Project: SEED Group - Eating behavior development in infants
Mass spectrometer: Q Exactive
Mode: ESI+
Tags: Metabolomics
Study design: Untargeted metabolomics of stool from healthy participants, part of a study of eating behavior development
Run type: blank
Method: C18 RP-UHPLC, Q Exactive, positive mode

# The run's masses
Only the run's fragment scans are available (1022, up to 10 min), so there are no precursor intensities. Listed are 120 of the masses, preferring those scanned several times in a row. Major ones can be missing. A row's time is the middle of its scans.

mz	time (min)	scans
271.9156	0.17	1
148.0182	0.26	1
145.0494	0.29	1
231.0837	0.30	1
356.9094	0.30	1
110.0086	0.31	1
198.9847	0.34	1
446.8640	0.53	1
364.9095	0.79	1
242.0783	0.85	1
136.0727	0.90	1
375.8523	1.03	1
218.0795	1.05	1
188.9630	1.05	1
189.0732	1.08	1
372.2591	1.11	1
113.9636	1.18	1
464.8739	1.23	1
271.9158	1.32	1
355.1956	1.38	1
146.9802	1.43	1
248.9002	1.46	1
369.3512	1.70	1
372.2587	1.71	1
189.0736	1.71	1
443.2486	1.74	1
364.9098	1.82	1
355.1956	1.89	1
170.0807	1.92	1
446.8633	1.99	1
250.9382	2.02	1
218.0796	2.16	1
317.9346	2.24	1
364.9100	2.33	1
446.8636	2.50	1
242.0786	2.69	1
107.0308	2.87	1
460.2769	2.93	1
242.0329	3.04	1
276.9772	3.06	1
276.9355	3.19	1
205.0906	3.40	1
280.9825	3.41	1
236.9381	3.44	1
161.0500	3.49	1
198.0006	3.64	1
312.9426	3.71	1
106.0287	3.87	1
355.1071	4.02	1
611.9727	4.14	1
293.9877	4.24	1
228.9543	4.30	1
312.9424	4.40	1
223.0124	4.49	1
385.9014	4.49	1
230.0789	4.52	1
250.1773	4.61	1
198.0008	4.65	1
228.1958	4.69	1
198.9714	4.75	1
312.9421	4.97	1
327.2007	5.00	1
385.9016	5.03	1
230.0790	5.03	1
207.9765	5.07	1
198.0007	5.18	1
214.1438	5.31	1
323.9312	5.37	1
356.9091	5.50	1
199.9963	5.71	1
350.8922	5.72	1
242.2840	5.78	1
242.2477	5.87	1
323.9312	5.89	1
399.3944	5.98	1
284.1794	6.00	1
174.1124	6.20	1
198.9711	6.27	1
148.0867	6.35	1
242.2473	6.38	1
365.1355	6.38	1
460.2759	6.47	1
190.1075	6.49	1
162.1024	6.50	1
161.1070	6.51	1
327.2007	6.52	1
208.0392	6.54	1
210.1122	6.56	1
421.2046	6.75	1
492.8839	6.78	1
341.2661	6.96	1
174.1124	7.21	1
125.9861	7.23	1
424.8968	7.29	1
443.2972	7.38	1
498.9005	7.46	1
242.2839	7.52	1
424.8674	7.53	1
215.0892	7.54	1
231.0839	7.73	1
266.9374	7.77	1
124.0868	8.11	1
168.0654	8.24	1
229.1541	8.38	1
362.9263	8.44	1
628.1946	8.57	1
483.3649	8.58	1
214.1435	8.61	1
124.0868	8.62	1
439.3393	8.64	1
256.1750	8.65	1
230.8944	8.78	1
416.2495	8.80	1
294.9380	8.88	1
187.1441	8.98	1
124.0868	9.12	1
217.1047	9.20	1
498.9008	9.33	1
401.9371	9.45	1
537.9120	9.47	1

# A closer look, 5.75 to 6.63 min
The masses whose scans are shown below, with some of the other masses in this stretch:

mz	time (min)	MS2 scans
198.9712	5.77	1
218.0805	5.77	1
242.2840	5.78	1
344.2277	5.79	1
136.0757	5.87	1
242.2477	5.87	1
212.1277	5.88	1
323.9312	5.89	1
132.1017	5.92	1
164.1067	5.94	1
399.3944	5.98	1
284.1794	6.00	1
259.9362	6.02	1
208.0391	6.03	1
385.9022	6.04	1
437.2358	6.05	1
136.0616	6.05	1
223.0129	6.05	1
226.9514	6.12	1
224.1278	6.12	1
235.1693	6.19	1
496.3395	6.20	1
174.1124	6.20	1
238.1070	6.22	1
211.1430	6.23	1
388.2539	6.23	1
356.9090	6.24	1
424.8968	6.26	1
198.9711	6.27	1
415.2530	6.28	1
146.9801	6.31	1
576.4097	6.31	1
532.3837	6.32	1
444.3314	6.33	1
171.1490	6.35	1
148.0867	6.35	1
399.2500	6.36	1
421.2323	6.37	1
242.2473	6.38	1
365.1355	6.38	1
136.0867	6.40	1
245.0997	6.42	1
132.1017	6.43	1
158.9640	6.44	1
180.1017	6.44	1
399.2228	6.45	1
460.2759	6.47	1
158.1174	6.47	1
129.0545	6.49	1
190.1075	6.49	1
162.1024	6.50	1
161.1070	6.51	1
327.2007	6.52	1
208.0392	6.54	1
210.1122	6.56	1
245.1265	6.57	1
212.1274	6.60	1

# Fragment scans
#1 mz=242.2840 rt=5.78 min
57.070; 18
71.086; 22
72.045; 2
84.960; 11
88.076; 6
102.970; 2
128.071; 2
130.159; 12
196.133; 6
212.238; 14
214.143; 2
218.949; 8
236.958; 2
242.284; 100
The ion is C16H36N+. (p = 1.00). Class: Organonitrogen compounds.
Peaks:
57.070: C4H9+
71.086: C5H11+
130.159: C8H20N+
212.238: C14H30N+ loss of C2H6
242.284: C16H36N+ precursor

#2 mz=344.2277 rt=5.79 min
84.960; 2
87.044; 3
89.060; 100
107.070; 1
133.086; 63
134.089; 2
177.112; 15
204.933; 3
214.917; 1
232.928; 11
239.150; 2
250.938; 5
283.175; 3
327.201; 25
[M+NH4]+ of C14H30O8: heptaethylene glycol, OCCOCCOCCOCCOCCOCCOCCO. (p = 0.96). Class: Organooxygen compounds.
Ranked candidates for C14H30O8 [M+NH4]+:
heptaethylene glycol, OCCOCCOCCOCCOCCOCCOCCO 0.96
not listed 0.04
Peaks:
89.060: C4H9O2+ from *CCOCCO
133.086: C6H13O3+ from *CCOCCOCCO
177.112: C8H17O4+ from *CCOCCOCCOCCO
327.201: C14H31O8+ loss of NH3

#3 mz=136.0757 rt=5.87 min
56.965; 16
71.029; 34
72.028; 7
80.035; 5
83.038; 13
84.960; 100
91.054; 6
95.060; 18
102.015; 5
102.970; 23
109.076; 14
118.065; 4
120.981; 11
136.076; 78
Tentative composition C8H10NO+.

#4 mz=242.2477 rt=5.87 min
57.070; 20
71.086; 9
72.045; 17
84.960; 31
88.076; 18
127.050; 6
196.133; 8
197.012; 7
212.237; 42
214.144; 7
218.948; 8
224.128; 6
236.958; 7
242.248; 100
C15H32NO+; most likely C15H31NO as [M+H]+. No structure assigned. (p = 0.87).
Peaks:
57.070: C4H9+
71.086: C5H11+
72.045: C3H6NO+
88.076: C4H10NO+
212.237: C14H30N+ loss of CH2O
242.248: C15H32NO+ precursor

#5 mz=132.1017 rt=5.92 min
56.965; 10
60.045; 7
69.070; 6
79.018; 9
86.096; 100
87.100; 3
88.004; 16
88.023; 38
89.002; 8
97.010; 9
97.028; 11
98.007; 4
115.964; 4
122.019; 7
C6H14NO2+; most likely C6H13NO2 as [M+H]+. No structure assigned. (p = 0.98). Class: Carboxylic acids and derivatives.
Ranked candidates for C6H13NO2 [M+H]+:
Leucine, CC(C)CC(N)C(=O)O 0.50
Isoleucine, CCC(C)C(N)C(=O)O 0.08
Norleucine, CCCCC(N)C(=O)O 0.03
not listed 0.39
Peaks:
60.045: C2H6NO+ loss of C4H8O
69.070: C5H9+ loss of CH5NO2
86.096: C5H12N+ loss of CH2O2

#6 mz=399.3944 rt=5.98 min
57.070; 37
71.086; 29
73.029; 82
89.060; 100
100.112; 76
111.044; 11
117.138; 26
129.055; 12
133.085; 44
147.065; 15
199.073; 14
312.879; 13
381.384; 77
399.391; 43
C24H51N2O2+; most likely C24H50N2O2 as [M+H]+. No structure assigned. (p = 0.98). Class: Fatty Acyls.
Ranked candidates for C24H50N2O2 [M+H]+:
N-(6-aminohexyl)-12-hydroxyoctadecanamide, CCCCCCC(O)CCCCCCCCCCC(=O)NCCCCCCN 0.18
CCCCCCCCCCCCCCCC(O)CC(=O)NCCCCCCN (in silico) 0.03
not listed 0.79
Peaks:
57.070: C4H9+
71.086: C5H11+
73.029: C3H5O2+
100.112: C6H14N+
111.044: C6H7O2+
117.138: C6H17N2+
381.384: C24H49N2O+ loss of H2O
399.391: C24H51N2O2+ precursor

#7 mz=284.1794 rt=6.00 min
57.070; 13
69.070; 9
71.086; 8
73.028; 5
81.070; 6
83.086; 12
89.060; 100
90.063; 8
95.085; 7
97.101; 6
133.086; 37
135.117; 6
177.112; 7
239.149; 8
Tentative composition C12H27O7+. What was isolated is the M+1 isotope of that ion. (p = 0.57)

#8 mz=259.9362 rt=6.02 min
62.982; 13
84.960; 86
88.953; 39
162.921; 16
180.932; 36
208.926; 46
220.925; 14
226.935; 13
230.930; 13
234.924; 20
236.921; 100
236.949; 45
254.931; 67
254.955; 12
Likely inorganic or metal-containing ion. (p = 0.80)

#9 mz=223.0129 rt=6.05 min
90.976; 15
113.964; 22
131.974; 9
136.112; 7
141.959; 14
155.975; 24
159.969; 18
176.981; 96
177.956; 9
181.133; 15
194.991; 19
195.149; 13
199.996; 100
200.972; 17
Likely inorganic or metal-containing ion. (p = 0.80)

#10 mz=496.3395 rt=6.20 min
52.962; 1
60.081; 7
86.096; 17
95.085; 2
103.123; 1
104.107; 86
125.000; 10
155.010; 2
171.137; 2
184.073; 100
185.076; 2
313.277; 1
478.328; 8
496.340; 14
Lipid: LPC 16:0 (C24H50NO7P, [M+H]+). Branching and the place of the chain on the backbone are not determined.
Peaks:
60.081: C3H10N+
86.096: C5H12N+
104.107: C5H14NO+
125.000: C2H6O4P+
184.073: C5H15NO4P+
478.328: C24H49NO6P+ loss of H2O
496.340: C24H51NO7P+ precursor

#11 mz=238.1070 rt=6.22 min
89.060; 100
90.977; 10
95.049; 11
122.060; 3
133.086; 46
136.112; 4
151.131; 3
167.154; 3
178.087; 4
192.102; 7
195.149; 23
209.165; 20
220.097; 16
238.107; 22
The ion is C12H16NO4+. (p = 1.00).
Peaks:
89.060: C4H9O2+
95.049: C6H7O+
133.086: C6H13O3+
136.112: C9H14N+
192.102: C11H14NO2+ loss of CH2O2
220.097: C12H14NO3+ loss of H2O
238.107: C12H16NO4+ precursor

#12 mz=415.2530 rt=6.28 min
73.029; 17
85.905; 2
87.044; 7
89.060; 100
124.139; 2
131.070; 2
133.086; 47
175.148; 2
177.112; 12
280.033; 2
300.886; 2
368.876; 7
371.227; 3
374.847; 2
Formula C18H38O10, ion [M+H]+. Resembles Nonaethylene glycol (OCCOCCOCCOCCOCCOCCOCCOCCOCCO) but not peak for peak; possibly an isomer. Class: Organic oxygen compounds / Organooxygen compounds.
Peaks:
87.044: C4H7O2+
89.060: C4H9O2+
131.070: C6H11O3+
133.086: C6H13O3+
177.112: C8H17O4+
371.227: C16H35O9+ loss of C2H4O

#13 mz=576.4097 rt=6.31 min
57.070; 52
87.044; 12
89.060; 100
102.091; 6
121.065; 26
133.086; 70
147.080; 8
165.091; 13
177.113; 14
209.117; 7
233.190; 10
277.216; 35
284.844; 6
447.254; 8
The ion is C30H58NO9+. (p = 1.00).
Peaks:
57.070: C4H9+
87.044: C4H7O2+
89.060: C4H9O2+
121.065: C8H9O+
133.086: C6H13O3+
147.080: C10H11O+
165.091: C10H13O2+
177.113: C8H17O4+
209.117: C12H17O3+
233.190: C16H25O+
277.216: C18H29O2+

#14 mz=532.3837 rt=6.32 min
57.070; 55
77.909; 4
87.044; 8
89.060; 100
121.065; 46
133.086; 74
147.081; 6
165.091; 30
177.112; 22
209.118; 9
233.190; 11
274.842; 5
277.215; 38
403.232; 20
Likely CC(C)(C)CC(C)(C)c1ccc(OCCOCCOCCOCCOCCOCCOCCO)cc1 (C28H50O8, [M+NH4]+). (p = 0.78). Class: Benzene and substituted derivatives.
Ranked candidates for C28H50O8 [M+NH4]+:
CC(C)(C)CC(C)(C)c1ccc(OCCOCCOCCOCCOCCOCCOCCO)cc1 0.78
not listed 0.22
Peaks:
57.070: C4H9+ from *C(C)(C)C
87.044: C4H7O2+
121.065: C8H9O+
147.081: C10H11O+
165.091: C10H13O2+
209.118: C12H17O3+
233.190: C16H25O+ from *CCOc1ccc(C(C)(C)CC(C)(C)C)cc1
277.215: C18H29O2+ from *CCOCCOc1ccc(C(C)(C)CC(C)(C)C)cc1
403.232: C20H35O8+ from *c1ccc(OCCOCCOCCOCCOCCOCCOCCO)cc1

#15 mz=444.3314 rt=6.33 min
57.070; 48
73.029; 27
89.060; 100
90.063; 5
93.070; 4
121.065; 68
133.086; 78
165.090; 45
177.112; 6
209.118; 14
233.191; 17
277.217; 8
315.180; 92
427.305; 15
Likely CC(C)(C)CC(C)(C)c1ccc(OCCOCCOCCOCCOCCO)cc1 (C24H42O6, [M+NH4]+). (p = 0.76). Class: Benzene and substituted derivatives.
Ranked candidates for C24H42O6 [M+NH4]+:
CC(C)(C)CC(C)(C)c1ccc(OCCOCCOCCOCCOCCO)cc1 0.76
not listed 0.24
Peaks:
57.070: C4H9+ from *C(C)(C)C
73.029: C3H5O2+
93.070: C7H9+
121.065: C8H9O+
165.090: C10H13O2+
209.118: C12H17O3+
233.191: C16H25O+ from *CCOc1ccc(C(C)(C)CC(C)(C)C)cc1
315.180: C16H27O6+ from *c1ccc(OCCOCCOCCOCCOCCO)cc1
427.305: C24H43O6+ loss of NH3

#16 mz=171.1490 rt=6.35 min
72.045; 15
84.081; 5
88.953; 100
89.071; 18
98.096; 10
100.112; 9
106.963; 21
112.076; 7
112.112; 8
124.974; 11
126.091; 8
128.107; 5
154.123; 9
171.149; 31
Tentative composition C9H19N2O+. Some main peaks are unassigned, so the spectrum may be mixed.

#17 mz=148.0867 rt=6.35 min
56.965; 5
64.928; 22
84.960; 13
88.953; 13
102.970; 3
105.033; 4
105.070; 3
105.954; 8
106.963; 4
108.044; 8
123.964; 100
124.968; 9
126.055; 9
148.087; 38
Tentative composition C8H10N3+. This spectrum alone may not be enough to confirm it. Some main peaks are unassigned, so the spectrum may be mixed.

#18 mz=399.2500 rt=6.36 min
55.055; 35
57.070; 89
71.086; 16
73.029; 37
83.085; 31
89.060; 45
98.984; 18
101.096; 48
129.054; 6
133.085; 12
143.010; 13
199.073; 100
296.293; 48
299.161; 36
Tentatively Tri(butoxyethyl)phosphate, CCCCOCCOP(=O)(OCCOCCCC)OCCOCCCC (C18H39O7P, [M+H]+). (p = 0.56). Class: Organic phosphoric acids and derivatives.
Ranked candidates for C18H39O7P [M+H]+:
Tri(butoxyethyl)phosphate, CCCCOCCOP(=O)(OCCOCCCC)OCCOCCCC 0.56
not listed 0.44
Peaks:
55.055: C4H7+
57.070: C4H9+
71.086: C5H11+
73.029: C3H5O2+
83.085: C6H11+
89.060: C4H9O2+
98.984: H4O4P+
101.096: C6H13O+
129.054: C6H9O3+
133.085: C6H13O3+
143.010: C2H8O5P+
199.073: C6H16O5P+
299.161: C12H28O6P+

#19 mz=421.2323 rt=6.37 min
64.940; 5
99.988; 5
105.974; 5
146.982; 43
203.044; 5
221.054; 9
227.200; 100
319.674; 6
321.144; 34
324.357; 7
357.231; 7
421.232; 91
Elutes with scan 18, and the two masses fit one molecule, C18H39O7P, as [M+H]+ there and [M+Na]+ here. Tentatively Tri(butoxyethyl)phosphate, CCCCOCCOP(=O)(OCCOCCCC)OCCOCCCC (C18H39O7P, [M+Na]+). (p = 0.65). Class: Organic phosphoric acids and derivatives.
Ranked candidates for C18H39O7P [M+Na]+:
Tri(butoxyethyl)phosphate, CCCCOCCOP(=O)(OCCOCCCC)OCCOCCCC 0.69
tris[2-(2-methylpropoxy)ethyl] phosphate, CC(C)COCCOP(=O)(OCCOCC(C)C)OCCOCC(C)C 0.09
tris[1-(2-methylpropoxy)ethyl] phosphate, CC(C)COC(C)OP(=O)(OC(C)OCC(C)C)OC(C)OCC(C)C 0.07
tris[2-[(2-methylpropan-2-yl)oxy]ethyl] phosphate, CC(C)(C)OCCOP(=O)(OCCOC(C)(C)C)OCCOC(C)(C)C 0.04
not listed 0.11
Peaks:
146.982: C2H5NaO4P+
203.044: C6H13NaO4P+
221.054: C6H15NaO5P+
227.200: C14H27O2+
321.144: C12H27NaO6P+
421.232: C18H39NaO7P+ precursor

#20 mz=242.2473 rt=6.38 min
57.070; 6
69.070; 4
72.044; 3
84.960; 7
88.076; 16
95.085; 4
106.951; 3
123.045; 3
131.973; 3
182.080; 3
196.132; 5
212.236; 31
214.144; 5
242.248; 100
C15H32NO+; most likely C15H31NO as [M+H]+. No structure assigned. (p = 0.86).
Peaks:
57.070: C4H9+
69.070: C5H9+
72.044: C3H6NO+
88.076: C4H10NO+
95.085: C7H11+
212.236: C14H30N+ loss of CH2O
242.248: C15H32NO+ precursor

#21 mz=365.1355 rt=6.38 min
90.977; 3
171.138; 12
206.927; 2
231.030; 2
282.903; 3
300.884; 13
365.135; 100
The ion is C20H22NaO5+. This scan alone may not settle the call.

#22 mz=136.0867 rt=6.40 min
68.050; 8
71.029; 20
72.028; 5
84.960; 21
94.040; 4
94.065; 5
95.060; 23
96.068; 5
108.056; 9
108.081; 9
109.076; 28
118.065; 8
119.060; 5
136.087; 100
The ion is C7H10N3+. (p = 1.00).
Peaks:
68.050: C4H6N+ loss of C3H4N2
94.040: C4H4N3+ loss of C3H6
94.065: C6H8N+ loss of CH2N2
95.060: C5H7N2+ loss of C2H3N
108.056: C5H6N3+ loss of C2H4
109.076: C6H9N2+ loss of HCN
119.060: C7H7N2+ loss of NH3
136.087: C7H10N3+ precursor

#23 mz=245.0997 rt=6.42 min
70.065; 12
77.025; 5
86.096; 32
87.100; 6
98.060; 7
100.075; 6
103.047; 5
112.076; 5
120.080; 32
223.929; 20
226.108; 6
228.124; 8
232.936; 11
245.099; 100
Small ions: 120.080 C8H10N+, 112.076 C6H10NO+, 86.096 C5H12N+, 70.065 C4H8N+. Often a marker: 120.080 (phenylalanine immonium), 86.096 (leucine or isoleucine immonium), 70.065 (proline immonium); isomers are possible.

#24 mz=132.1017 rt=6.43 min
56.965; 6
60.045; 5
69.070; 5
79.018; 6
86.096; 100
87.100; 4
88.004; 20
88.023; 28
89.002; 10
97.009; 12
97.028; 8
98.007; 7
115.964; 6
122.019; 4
C6H14NO2+; most likely C6H13NO2 as [M+H]+. No structure assigned. (p = 0.97). Class: Carboxylic acids and derivatives.
Ranked candidates for C6H13NO2 [M+H]+:
Leucine, CC(C)CC(N)C(=O)O 0.50
Isoleucine, CCC(C)C(N)C(=O)O 0.08
Norleucine, CCCCC(N)C(=O)O 0.03
not listed 0.39
Peaks:
60.045: C2H6NO+ loss of C4H8O
69.070: C5H9+ loss of CH5NO2
86.096: C5H12N+ loss of CH2O2

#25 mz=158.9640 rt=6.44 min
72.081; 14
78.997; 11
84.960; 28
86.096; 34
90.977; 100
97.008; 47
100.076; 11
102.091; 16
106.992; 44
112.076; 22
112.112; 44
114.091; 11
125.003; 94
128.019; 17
Precursor loses HPO3 to 78.997.

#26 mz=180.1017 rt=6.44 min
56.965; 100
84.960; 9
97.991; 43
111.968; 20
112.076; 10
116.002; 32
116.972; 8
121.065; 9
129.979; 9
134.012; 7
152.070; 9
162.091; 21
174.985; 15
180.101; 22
C10H14NO2+; most likely C10H13NO2 as [M+H]+. No structure assigned. Some main peaks are unassigned, so the spectrum may be mixed.

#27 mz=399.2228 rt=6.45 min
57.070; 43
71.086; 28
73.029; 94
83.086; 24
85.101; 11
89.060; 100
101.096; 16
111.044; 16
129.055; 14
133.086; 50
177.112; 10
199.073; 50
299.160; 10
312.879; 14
Tentative composition C17H35O10+. (p = 0.63).
Ranked candidates for C17H34O10 [M+H]+:
O=C(O)CCOCCOCCOCCOCCOCCOCCOCCO 0.36
not listed 0.64
Peaks:
57.070: C4H9+
71.086: C5H11+
73.029: C3H5O2+
83.086: C6H11+
85.101: C6H13+
89.060: C4H9O2+
101.096: C6H13O+
111.044: C6H7O2+
129.055: C6H9O3+
133.086: C6H13O3+
177.112: C8H17O4+

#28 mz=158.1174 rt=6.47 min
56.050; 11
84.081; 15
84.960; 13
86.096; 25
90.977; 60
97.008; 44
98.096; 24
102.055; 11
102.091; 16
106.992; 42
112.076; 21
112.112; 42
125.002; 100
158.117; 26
C8H16NO2+; most likely C8H15NO2 as [M+H]+. No structure assigned. Some main peaks are unassigned, so the spectrum may be mixed.

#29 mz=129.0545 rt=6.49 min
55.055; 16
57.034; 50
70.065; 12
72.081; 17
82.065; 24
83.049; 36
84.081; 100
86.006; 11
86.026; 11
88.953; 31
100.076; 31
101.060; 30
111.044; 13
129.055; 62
Precursor loses H2O to 111.044, CO to 101.060, CH2O2 to 83.049, C2H2O3 to 55.055. Small ions: 111.044 C6H7O2+, 101.060 C5H9O2+, 83.049 C5H7O+, 57.034 C3H5O+, 55.055 C4H7+.

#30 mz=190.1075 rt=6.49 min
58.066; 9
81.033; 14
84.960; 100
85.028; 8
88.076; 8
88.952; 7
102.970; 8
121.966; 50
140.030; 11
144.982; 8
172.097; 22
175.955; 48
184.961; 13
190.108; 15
Tentative composition C8H16NO4+. Some main peaks are unassigned, so the spectrum may be mixed.

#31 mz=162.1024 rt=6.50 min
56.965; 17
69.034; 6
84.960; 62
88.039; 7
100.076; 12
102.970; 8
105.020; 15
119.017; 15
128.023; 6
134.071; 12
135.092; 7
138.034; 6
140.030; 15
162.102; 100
Tentative composition C9H12N3+. This spectrum alone may not be enough to confirm it.

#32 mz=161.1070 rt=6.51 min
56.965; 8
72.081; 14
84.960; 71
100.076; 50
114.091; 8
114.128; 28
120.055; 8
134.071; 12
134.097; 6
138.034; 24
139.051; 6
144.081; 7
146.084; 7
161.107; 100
Tentative composition C10H13N2+. This spectrum alone may not be enough to confirm it.

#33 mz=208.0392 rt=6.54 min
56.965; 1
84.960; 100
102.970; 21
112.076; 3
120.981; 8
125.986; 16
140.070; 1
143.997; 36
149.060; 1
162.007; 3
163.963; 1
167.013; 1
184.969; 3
Reads as calcium adduct ion (CaC7H10N3O2+). (p = 0.80)

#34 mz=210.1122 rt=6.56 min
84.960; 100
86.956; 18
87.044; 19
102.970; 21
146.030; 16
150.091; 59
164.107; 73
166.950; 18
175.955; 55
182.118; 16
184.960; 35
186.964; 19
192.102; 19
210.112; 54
Tentative composition C11H16NO3+.

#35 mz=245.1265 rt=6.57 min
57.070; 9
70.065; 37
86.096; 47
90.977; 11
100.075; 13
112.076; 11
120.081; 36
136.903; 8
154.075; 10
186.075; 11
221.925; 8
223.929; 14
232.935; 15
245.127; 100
Small ions: 120.081 C8H10N+, 112.076 C6H10NO+, 86.096 C5H12N+, 70.065 C4H8N+, 57.070 C4H9+. Often a marker: 120.081 (phenylalanine immonium), 86.096 (leucine or isoleucine immonium), 70.065 (proline immonium); isomers are possible.

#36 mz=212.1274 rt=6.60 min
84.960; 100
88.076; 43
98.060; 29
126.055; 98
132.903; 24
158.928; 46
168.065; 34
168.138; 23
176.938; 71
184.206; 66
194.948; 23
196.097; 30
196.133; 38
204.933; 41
Tentative composition C11H18NO3+. Some main peaks are unassigned, so the spectrum may be mixed.

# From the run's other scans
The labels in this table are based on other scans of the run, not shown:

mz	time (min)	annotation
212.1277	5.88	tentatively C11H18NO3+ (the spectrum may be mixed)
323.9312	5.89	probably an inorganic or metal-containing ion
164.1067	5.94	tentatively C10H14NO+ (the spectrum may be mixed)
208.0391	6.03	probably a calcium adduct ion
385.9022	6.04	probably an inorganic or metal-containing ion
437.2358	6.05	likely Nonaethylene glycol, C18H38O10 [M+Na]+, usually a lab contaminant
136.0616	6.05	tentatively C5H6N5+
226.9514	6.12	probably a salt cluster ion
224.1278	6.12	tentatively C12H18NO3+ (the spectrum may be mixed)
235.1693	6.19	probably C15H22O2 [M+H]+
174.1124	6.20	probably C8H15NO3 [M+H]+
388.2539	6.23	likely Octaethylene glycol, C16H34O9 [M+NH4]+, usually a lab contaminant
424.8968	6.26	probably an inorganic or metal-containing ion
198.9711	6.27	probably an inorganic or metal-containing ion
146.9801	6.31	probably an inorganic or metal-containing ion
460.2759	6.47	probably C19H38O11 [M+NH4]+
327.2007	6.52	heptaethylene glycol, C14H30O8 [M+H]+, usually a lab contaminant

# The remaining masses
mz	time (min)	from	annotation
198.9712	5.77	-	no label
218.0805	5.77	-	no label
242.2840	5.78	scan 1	C16H36N+
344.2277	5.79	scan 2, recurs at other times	heptaethylene glycol, C14H30O8 [M+NH4]+, usually a lab contaminant (perhaps background, or a peak's tail)
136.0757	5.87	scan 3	tentatively C8H10NO+
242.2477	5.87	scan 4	probably C15H31NO [M+H]+
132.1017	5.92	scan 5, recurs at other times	probably C6H13NO2 [M+H]+ (perhaps background, or a peak's tail)
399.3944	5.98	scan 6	probably C24H50N2O2 [M+H]+
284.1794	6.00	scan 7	perhaps an isotope peak of C12H27O7+
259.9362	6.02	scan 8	probably an inorganic or metal-containing ion
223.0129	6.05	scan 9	probably an inorganic or metal-containing ion
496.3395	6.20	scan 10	LPC 16:0, C24H50NO7P [M+H]+
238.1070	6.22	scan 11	C12H16NO4+
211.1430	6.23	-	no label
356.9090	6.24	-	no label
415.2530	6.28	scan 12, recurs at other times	tentatively Nonaethylene glycol or an isomer, C18H38O10 [M+H]+, usually a lab contaminant (perhaps background, or a peak's tail)
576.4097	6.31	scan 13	C30H58NO9+
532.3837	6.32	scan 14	likely CC(C)(C)CC(C)(C)c1ccc(OCCOCCOCCOCCOCCOCCOCCO)cc1, C28H50O8 [M+NH4]+, usually a lab contaminant
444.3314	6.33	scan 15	likely CC(C)(C)CC(C)(C)c1ccc(OCCOCCOCCOCCOCCO)cc1, C24H42O6 [M+NH4]+, usually a lab contaminant
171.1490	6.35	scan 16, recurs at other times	tentatively C9H19N2O+ (the spectrum may be mixed) (perhaps background, or a peak's tail)
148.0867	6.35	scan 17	tentatively C8H10N3+ (the spectrum may be mixed)
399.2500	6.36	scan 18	tentatively Tri(butoxyethyl)phosphate, C18H39O7P [M+H]+, usually a lab contaminant
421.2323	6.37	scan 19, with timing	probably [M+Na]+ of the molecule that gives 399.2500 (tentatively Tri(butoxyethyl)phosphate), usually a lab contaminant
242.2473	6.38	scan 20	probably C15H31NO [M+H]+
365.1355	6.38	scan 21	probably C20H22NaO5+
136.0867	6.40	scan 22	C7H10N3+
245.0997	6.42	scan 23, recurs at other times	no label (perhaps background, or a peak's tail)
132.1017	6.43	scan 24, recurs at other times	probably C6H13NO2 [M+H]+ (perhaps background, or a peak's tail)
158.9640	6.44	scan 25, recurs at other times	no label (perhaps background, or a peak's tail)
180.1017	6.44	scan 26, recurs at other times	probably C10H13NO2 [M+H]+ (the spectrum may be mixed) (perhaps background, or a peak's tail)
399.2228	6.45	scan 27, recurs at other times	tentatively C17H35O10+ (perhaps background, or a peak's tail)
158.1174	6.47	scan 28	probably C8H15NO2 [M+H]+ (the spectrum may be mixed)
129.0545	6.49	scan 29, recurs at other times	no label (perhaps background, or a peak's tail)
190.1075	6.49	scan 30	tentatively C8H16NO4+ (the spectrum may be mixed)
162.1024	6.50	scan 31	tentatively C9H12N3+
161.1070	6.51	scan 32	tentatively C10H13N2+
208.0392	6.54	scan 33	probably a calcium adduct ion
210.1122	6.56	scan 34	tentatively C11H16NO3+
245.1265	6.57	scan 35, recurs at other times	no label (perhaps background, or a peak's tail)
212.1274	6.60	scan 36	tentatively C11H18NO3+ (the spectrum may be mixed)

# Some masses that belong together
- At 6.36 min, 2 masses probably come from one molecule, tentatively Tri(butoxyethyl)phosphate (C18H39O7P), usually a lab contaminant: 399.2500 [M+H]+ and 421.2323 [M+Na]+.